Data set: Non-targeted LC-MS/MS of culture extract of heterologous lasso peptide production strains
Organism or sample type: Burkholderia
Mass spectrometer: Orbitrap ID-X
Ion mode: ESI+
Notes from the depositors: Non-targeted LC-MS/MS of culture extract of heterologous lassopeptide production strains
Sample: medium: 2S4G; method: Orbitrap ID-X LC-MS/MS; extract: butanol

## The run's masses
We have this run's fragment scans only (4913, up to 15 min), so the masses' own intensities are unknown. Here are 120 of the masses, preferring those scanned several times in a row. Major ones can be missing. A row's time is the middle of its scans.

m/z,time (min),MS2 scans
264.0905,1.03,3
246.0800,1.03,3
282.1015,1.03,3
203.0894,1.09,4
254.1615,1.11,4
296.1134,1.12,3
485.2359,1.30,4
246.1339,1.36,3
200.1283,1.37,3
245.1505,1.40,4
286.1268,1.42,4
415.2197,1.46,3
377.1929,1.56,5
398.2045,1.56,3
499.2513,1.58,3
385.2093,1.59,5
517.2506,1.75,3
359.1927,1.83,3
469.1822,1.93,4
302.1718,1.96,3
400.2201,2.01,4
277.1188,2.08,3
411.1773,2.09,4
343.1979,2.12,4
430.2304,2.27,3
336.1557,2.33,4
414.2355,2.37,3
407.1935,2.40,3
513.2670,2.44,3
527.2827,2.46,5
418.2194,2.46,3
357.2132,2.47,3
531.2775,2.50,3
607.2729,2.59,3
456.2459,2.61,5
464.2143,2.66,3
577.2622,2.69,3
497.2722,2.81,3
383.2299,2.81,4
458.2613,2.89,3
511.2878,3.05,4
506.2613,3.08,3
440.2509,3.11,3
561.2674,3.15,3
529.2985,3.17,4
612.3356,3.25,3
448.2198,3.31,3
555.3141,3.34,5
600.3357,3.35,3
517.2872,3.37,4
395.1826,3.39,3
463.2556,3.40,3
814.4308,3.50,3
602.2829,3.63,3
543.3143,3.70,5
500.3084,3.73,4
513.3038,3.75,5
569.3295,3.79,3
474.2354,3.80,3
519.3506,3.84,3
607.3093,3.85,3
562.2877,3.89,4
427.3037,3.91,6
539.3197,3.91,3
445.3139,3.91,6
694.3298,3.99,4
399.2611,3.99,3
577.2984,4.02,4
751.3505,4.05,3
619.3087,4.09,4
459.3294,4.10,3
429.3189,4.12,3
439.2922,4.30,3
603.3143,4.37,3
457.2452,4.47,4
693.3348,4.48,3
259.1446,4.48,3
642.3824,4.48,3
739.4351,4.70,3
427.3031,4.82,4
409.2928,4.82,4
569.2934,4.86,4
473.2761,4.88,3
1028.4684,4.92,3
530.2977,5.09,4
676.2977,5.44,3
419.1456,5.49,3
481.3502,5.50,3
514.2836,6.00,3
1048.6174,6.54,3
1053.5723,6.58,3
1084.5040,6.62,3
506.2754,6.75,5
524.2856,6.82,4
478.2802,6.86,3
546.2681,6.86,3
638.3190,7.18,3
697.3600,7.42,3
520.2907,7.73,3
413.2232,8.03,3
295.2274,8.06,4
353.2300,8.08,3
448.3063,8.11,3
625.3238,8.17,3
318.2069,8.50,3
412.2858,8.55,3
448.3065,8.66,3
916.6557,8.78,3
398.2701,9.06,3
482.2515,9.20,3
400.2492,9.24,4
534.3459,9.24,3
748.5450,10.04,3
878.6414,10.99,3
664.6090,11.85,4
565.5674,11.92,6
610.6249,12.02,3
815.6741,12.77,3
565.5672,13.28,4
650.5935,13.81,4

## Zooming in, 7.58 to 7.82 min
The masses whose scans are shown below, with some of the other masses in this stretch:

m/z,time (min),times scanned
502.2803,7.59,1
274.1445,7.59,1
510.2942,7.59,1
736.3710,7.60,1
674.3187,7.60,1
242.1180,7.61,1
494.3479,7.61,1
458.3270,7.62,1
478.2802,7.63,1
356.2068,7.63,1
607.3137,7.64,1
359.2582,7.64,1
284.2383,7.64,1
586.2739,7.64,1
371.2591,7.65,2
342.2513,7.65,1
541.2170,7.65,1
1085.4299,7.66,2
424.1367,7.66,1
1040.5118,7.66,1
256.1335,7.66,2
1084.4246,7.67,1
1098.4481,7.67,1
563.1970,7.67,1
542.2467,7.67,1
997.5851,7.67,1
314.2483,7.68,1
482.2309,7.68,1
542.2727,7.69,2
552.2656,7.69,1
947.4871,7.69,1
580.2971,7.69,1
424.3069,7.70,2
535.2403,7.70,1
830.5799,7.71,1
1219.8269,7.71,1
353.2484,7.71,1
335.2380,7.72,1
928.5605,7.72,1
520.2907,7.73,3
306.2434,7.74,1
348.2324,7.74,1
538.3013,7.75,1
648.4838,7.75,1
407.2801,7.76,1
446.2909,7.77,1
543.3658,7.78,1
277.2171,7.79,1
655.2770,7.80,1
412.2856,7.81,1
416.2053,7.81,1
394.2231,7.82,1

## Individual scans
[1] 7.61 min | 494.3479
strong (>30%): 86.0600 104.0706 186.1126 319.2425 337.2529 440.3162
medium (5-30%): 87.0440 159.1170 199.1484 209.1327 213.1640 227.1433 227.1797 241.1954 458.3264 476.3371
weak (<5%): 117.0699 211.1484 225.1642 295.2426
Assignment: Assigned product ions: 458.3264 C28H44NO4+, 440.3162 C28H42NO3+, 209.1327 C16H17+, 186.1126 C9H16NO3+, 104.0706 C4H10NO2+, 86.0600 C4H8NO+. C28H48NO6+; most likely C28H47NO6 as [M+H]+. No structure assigned. (p = 0.97). Likely class: Steroids and steroid derivatives.
Ranked candidates for C28H47NO6 [M+H]+: 5% CCOC(=O)CNC(=O)CCC(C)C1CCC2C3C(O)CC4CC(O)CCC4(C)C3CC(O)C12C; 5% CC(CCC(=O)NCCCC(=O)O)C1CCC2C3C(O)CC4CC(O)CCC4(C)C3CC(O)C12C (in silico); 90% none of these

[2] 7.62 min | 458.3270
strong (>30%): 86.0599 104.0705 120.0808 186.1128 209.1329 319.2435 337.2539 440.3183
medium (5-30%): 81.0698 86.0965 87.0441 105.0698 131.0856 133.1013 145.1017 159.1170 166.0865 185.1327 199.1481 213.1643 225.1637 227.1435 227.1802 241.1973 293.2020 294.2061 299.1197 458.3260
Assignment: Comes out with scan 1, and together they fit one molecule, C28H47NO6, as [M+H]+ there and [M+H-2H2O]+ here. That would make the ion C28H44NO4+.

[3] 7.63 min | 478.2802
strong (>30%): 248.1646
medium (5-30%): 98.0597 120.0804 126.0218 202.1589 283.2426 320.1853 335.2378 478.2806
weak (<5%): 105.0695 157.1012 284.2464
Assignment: Best ion formula, uncertain: C26H40NO7+. This scan alone may not settle the call. (p = 0.71)

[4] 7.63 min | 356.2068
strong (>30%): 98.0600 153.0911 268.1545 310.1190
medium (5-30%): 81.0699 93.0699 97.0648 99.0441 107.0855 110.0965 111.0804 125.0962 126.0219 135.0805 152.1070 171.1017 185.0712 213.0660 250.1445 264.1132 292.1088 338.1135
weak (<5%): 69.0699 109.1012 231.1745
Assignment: Best ion formula, uncertain: C18H30NO6+. The call may need more than this one scan. (p = 0.61)

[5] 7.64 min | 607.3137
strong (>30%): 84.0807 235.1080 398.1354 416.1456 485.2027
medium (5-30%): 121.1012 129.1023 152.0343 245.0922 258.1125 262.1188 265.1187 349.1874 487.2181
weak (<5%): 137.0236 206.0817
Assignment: Fragment formulas: 235.1080 C12H15N2O3+, 84.0807 C5H10N+. Best ion formula, uncertain: C33H43N4O7+. (p = 0.51)

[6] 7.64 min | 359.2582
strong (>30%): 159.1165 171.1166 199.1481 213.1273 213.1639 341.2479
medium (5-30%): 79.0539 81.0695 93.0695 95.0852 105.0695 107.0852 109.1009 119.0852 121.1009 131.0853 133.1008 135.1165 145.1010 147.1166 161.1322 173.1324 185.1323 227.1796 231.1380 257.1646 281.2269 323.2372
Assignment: The ion is C23H35O3+. (p = 1.00) Likely class: Steroids and steroid derivatives.

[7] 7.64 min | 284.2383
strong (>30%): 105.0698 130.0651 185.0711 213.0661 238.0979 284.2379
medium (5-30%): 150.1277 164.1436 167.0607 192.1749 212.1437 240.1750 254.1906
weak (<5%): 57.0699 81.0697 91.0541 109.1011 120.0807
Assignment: Low-mass fragments fit 164.1436 C11H18N+, 150.1277 C10H16N+, 130.0651 C9H8N+, 105.0698 C8H9+.

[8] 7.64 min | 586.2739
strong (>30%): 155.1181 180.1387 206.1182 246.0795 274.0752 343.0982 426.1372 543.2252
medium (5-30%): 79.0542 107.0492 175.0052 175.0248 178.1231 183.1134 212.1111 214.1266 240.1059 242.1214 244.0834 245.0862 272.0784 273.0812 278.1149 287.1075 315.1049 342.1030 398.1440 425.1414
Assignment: Low-mass fragments fit 155.1181 C8H15N2O+, 107.0492 C7H7O+, 79.0542 C6H7+.

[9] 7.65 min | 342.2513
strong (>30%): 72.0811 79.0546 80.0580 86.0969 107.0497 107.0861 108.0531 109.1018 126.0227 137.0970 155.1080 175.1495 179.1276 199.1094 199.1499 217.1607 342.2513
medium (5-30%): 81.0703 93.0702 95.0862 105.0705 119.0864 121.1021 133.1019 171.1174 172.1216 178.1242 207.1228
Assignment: Low-mass fragments fit 109.1018 C8H13+, 107.0497 C7H7O+, 86.0969 C5H12N+, 79.0546 C6H7+, 72.0811 C4H10N+.

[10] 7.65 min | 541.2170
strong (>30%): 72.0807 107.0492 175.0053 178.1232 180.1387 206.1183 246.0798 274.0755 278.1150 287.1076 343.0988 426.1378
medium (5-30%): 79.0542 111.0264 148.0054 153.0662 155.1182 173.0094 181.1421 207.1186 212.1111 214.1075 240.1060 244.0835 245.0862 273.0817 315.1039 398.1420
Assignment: Peaks explained: 246.0798 C10H16NO4S+, 180.1387 C11H18NO+, 72.0807 C4H10N+. [M+H]+ of C24H36N4O6S2; probably Romidepsin, CC=C1NC(=O)C2CSSCCC=CC(CC(=O)NC(C(C)C)C(=O)N2)OC(=O)C(C(C)C)NC1=O or a near isomer. (p = 0.79).
Ranked candidates for C24H36N4O6S2 [M+H]+: 31% Romidepsin, CC=C1NC(=O)C2CSSCCC=CC(CC(=O)NC(C(C)C)C(=O)N2)OC(=O)C(C(C)C)NC1=O; 69% none of these

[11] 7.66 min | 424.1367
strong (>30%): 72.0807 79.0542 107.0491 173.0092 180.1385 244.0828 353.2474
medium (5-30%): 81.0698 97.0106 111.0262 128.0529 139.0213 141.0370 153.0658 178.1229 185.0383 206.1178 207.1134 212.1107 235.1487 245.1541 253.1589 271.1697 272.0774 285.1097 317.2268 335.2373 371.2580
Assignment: Tentative formulas, best first: C19H26N3O4S2+ 0.54. If right, neutral C19H25N3O4S2, [M+H]+. Low-mass fragments fit 153.0658 C7H9N2O2+, 107.0491 C7H7O+, 81.0698 C6H9+, 79.0542 C6H7+, 72.0807 C4H10N+.

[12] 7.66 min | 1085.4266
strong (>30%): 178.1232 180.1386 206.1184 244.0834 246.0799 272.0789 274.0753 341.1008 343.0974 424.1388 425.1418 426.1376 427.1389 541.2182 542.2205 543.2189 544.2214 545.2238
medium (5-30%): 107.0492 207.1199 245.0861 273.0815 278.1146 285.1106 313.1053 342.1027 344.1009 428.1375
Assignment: The ion at 543.2189 would be the monomer if this is a proton-bound dimer. Low-mass fragments fit 107.0492 C7H7O+.

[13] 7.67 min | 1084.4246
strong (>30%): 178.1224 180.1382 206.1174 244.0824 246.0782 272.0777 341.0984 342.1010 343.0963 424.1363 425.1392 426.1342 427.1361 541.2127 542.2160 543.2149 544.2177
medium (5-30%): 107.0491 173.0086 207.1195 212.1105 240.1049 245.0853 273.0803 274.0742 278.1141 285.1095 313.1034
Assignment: Low-mass fragments fit 173.0086 C6H5O6+, 107.0491 C7H7O+.

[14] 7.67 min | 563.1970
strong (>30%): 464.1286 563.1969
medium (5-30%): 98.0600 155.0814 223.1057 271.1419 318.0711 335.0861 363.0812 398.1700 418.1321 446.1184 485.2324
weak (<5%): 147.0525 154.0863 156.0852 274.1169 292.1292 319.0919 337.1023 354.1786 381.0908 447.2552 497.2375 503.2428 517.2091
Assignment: Appears at about the same time as scan 10, and together they fit one molecule, C24H36N4O6S2, as [M+H]+ there and [M+Na]+ here. Fragment formulas: 464.1286 C19H27N3NaO5S2+, 446.1184 C19H25N3NaO4S2+, 363.0812 C15H20N2NaO3S2+, 223.1057 C9H16N2NaO3+. [M+Na]+ of C24H36N4O6S2; probably Romidepsin, CC=C1NC(=O)C2CSSCCC=CC(CC(=O)NC(C(C)C)C(=O)N2)OC(=O)C(C(C)C)NC1=O or a near isomer. (p = 0.83).
Ranked candidates for C24H36N4O6S2 [M+Na]+: 25% Romidepsin, CC=C1NC(=O)C2CSSCCC=CC(CC(=O)NC(C(C)C)C(=O)N2)OC(=O)C(C(C)C)NC1=O; 4% CC=C1NC(=O)C2CSSCCC=CC(COC(=O)C(C(C)C)NC1=O)C(=O)NC(C(C)C)C(=O)N2; 71% none of these

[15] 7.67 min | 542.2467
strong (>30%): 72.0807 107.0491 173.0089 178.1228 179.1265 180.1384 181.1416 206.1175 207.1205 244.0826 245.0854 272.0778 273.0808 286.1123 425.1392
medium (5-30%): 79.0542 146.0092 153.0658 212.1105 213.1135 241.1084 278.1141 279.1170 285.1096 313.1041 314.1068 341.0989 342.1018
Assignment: Low-mass fragments fit 153.0658 C7H9N2O2+, 107.0491 C7H7O+, 79.0542 C6H7+, 72.0807 C4H10N+.

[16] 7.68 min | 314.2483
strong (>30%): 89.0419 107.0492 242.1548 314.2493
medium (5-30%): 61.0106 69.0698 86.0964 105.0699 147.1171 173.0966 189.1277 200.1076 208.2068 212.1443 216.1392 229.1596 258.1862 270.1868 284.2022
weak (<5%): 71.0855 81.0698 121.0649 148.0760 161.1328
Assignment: Best ion formula, uncertain: C21H32NO+.

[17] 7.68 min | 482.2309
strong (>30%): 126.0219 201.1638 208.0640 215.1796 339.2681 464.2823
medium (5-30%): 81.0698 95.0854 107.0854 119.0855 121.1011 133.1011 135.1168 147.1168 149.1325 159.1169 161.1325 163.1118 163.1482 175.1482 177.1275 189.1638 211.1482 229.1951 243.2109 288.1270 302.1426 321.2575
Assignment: Low-mass fragments fit 161.1325 C12H17+, 149.1325 C11H17+, 147.1168 C11H15+, 135.1168 C10H15+, 121.1011 C9H13+.

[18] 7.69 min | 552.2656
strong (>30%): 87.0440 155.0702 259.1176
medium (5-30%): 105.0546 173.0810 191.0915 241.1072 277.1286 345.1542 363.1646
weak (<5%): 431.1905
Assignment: [M+NH4]+ of C24H38O13, probably CC(O)CC(=O)OC(C)CC(=O)OC(C)CC(=O)OC(C)CC(=O)OC(C)CC(=O)OC(C)CC(=O)O. (p = 0.76). Likely class: Carboxylic acids and derivatives.
Ranked candidates for C24H38O13 [M+NH4]+: 76% CC(O)CC(=O)OC(C)CC(=O)OC(C)CC(=O)OC(C)CC(=O)OC(C)CC(=O)OC(C)CC(=O)O; 24% none of these

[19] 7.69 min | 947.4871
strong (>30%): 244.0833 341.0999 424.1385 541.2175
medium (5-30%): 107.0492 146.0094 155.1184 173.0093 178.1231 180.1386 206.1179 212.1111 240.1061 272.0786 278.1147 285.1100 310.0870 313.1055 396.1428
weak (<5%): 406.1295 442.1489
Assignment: Low-mass fragments fit 155.1184 C8H15N2O+, 107.0492 C7H7O+.

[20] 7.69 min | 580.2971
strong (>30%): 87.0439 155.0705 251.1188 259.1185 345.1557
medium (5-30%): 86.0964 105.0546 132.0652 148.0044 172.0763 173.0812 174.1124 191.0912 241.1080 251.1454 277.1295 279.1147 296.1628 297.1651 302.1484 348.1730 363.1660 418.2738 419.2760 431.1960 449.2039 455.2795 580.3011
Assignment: C26H46NO13+; most likely C26H42O13 as [M+NH4]+. No structure assigned. This scan alone may not settle the call. (p = 0.92).
Ranked candidates for C26H42O13 [M+NH4]+: 11% CCOC(=O)CC(C)OC(=O)CC(C)OC(=O)CC(C)OC(=O)CC(C)OC(=O)CC(C)OC(=O)CC(C)O (in silico); 89% none of these

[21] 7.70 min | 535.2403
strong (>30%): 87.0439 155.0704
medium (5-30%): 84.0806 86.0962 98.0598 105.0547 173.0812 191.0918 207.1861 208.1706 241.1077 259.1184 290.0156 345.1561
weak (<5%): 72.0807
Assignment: Elutes with scan 18, and the two masses fit one molecule, C24H38O13, as [M+NH4]+ there and [M+H]+ here. Without that clue: Low-mass fragments fit 155.0704 C8H11O3+, 105.0547 C4H9O3+, 87.0439 C4H7O2+, 86.0962 C5H12N+, 84.0806 C5H10N+.

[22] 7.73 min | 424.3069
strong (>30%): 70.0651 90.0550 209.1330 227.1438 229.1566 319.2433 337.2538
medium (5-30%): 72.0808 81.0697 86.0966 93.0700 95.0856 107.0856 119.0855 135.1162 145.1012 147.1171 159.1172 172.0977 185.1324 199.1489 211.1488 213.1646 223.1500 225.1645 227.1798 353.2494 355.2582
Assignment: Best ion formula, uncertain: C24H42NO5+. (p = 0.60). Likely class: Steroids and steroid derivatives.
Ranked candidates for C24H41NO5 [M+H]+: 38% CC(CCC(=O)NO)C1CCC2C3C(O)CC4CC(O)CCC4(C)C3CC(O)C12C; 62% none of these

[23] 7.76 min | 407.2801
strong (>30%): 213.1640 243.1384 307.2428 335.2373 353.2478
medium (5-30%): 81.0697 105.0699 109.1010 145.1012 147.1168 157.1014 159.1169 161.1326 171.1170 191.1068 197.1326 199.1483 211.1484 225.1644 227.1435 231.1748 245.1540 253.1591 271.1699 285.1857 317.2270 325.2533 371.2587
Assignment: 3-alpha-7-beta-12-keto, C24H38O5, [M+H]+, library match (level 2). SMILES C1(=O)CC2C(C(O)CC3CC(O)CCC32C)C2CCC(C(C)CCC(=O)O)C12C

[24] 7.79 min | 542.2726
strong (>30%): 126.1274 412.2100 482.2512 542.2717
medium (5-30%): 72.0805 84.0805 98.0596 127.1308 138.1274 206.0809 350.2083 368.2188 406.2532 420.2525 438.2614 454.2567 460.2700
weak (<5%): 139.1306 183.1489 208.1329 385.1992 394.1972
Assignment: Assigned product ions: 482.2512 C26H37NNaO6+, 412.2100 C22H31NNaO5+. Tentatively Thailanstatin D, CC(=O)OC(C)C=CC(=O)NC1CC(C)C(CC=C(C)C=CC2CC3(CO3)CC(CC(=O)O)O2)OC1C or a related isomer (C28H41NO8, [M+Na]+). (p = 0.50).
Ranked candidates for C28H41NO8 [M+Na]+: 12% Thailanstatin D, CC(=O)OC(C)C=CC(=O)NC1CC(C)C(CC=C(C)C=CC2CC3(CO3)CC(CC(=O)O)O2)OC1C; 5% CC(=O)OC(C)C=CC(=O)NC1CC(C)C(CC=C(C)C=CC2OC(CC=O)CC3(CO3)C2O)OC1C; 5% Spliceostatin D, C=C1CC(CC(=O)O)OC(C=CC(C)=CCC2OC(C)C(NC(=O)C=CC(C)OC(C)=O)CC2C)C1O; 78% none of these

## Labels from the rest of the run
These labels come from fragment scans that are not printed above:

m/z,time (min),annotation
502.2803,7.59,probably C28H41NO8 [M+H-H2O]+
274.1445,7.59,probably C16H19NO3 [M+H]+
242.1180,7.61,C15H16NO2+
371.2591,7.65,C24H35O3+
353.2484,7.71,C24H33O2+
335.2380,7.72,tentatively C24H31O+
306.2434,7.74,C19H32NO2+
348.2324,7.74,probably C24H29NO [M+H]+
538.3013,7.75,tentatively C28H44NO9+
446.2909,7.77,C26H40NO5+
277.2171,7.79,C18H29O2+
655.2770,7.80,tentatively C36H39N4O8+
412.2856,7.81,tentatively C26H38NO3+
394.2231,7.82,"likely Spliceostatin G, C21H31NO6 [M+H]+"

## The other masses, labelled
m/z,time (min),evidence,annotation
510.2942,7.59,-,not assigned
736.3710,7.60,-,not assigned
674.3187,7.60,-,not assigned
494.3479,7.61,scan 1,probably C28H47NO6 [M+H]+
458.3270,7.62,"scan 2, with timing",probably [M+H-2H2O]+ of the molecule that gives 494.3479 (C28H47NO6)
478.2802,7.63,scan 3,tentatively C26H40NO7+
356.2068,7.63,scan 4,tentatively C18H30NO6+
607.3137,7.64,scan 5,tentatively C33H43N4O7+
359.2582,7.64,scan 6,C23H35O3+
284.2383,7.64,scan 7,not assigned
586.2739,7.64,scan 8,not assigned
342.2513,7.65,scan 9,not assigned
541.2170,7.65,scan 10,"likely Romidepsin or an isomer, C24H36N4O6S2 [M+H]+"
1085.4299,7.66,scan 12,not assigned
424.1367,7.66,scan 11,not assigned
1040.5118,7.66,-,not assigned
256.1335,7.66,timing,probably [M+H-H2O]+ of the molecule that gives 274.1445 (C16H19NO3)
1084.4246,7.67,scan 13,not assigned
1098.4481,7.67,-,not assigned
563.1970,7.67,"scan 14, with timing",probably [M+Na]+ of the molecule that gives 541.2170 (likely Romidepsin or an isomer)
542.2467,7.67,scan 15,not assigned
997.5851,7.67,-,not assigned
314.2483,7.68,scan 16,tentatively C21H32NO+
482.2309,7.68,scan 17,not assigned
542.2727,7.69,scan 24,"tentatively Thailanstatin D or an isomer, C28H41NO8 [M+Na]+"
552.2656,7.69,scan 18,"likely CC(O)CC(=O)OC(C)CC(=O)OC(C)CC(=O)OC(C)CC(=O)OC(C)CC(=O)OC(C)CC(=O)O, C24H38O13 [M+NH4]+, usually a lab contaminant"
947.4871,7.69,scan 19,not assigned
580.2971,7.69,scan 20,probably C26H42O13 [M+NH4]+
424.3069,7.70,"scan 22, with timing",probably [M+NH4]+ of the molecule that gives 407.2801 (putatively 3-alpha-7-beta-12-keto)
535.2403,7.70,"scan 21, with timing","probably [M+H]+ of the molecule that gives 552.2656 (C24H38O13), usually a lab contaminant"
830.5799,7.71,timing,probably [2M+NH4]+ of the molecule that gives 407.2801 (putatively 3-alpha-7-beta-12-keto)
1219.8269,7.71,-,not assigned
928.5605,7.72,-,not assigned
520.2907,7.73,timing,probably [M+H]+ of the molecule that gives 542.2727 (tentatively Thailanstatin D or an isomer)
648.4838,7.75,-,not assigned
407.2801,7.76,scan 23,"putatively 3-alpha-7-beta-12-keto, C24H38O5 [M+H]+"
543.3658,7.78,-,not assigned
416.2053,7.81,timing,probably [M+Na]+ of the molecule that gives 394.2231 (likely Spliceostatin G)

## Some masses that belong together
- At 7.59 min, 2 masses probably come from one molecule, C16H19NO3: 274.1445 [M+H]+ and 256.1335 [M+H-H2O]+.
- At 7.61 min, 2 masses probably come from one molecule, C28H47NO6: 494.3479 [M+H]+ and 458.3270 [M+H-2H2O]+.
- At 7.65 min, 2 masses probably come from one molecule, likely Romidepsin or an isomer (C24H36N4O6S2): 541.2170 [M+H]+ and 563.1970 [M+Na]+.
- At 7.69 min, 2 masses probably come from one molecule, tentatively Thailanstatin D or an isomer (C28H41NO8): 542.2727 [M+Na]+ and 520.2907 [M+H]+.
- At 7.69 min, 2 masses probably come from one molecule, likely CC(O)CC(=O)OC(C)CC(=O)OC(C)CC(=O)OC(C)CC(=O)OC(C)CC(=O)OC(C)CC(=O)O (C24H38O13), usually a lab contaminant: 552.2656 [M+NH4]+ and 535.2403 [M+H]+.
- At 7.76 min, 3 masses probably come from one molecule, putatively 3-alpha-7-beta-12-keto (C24H38O5): 407.2801 [M+H]+, 424.3069 [M+NH4]+ and 830.5799 [2M+NH4]+.
- At 7.82 min, 2 masses probably come from one molecule, likely Spliceostatin G (C21H31NO6): 394.2231 [M+H]+ and 416.2053 [M+Na]+.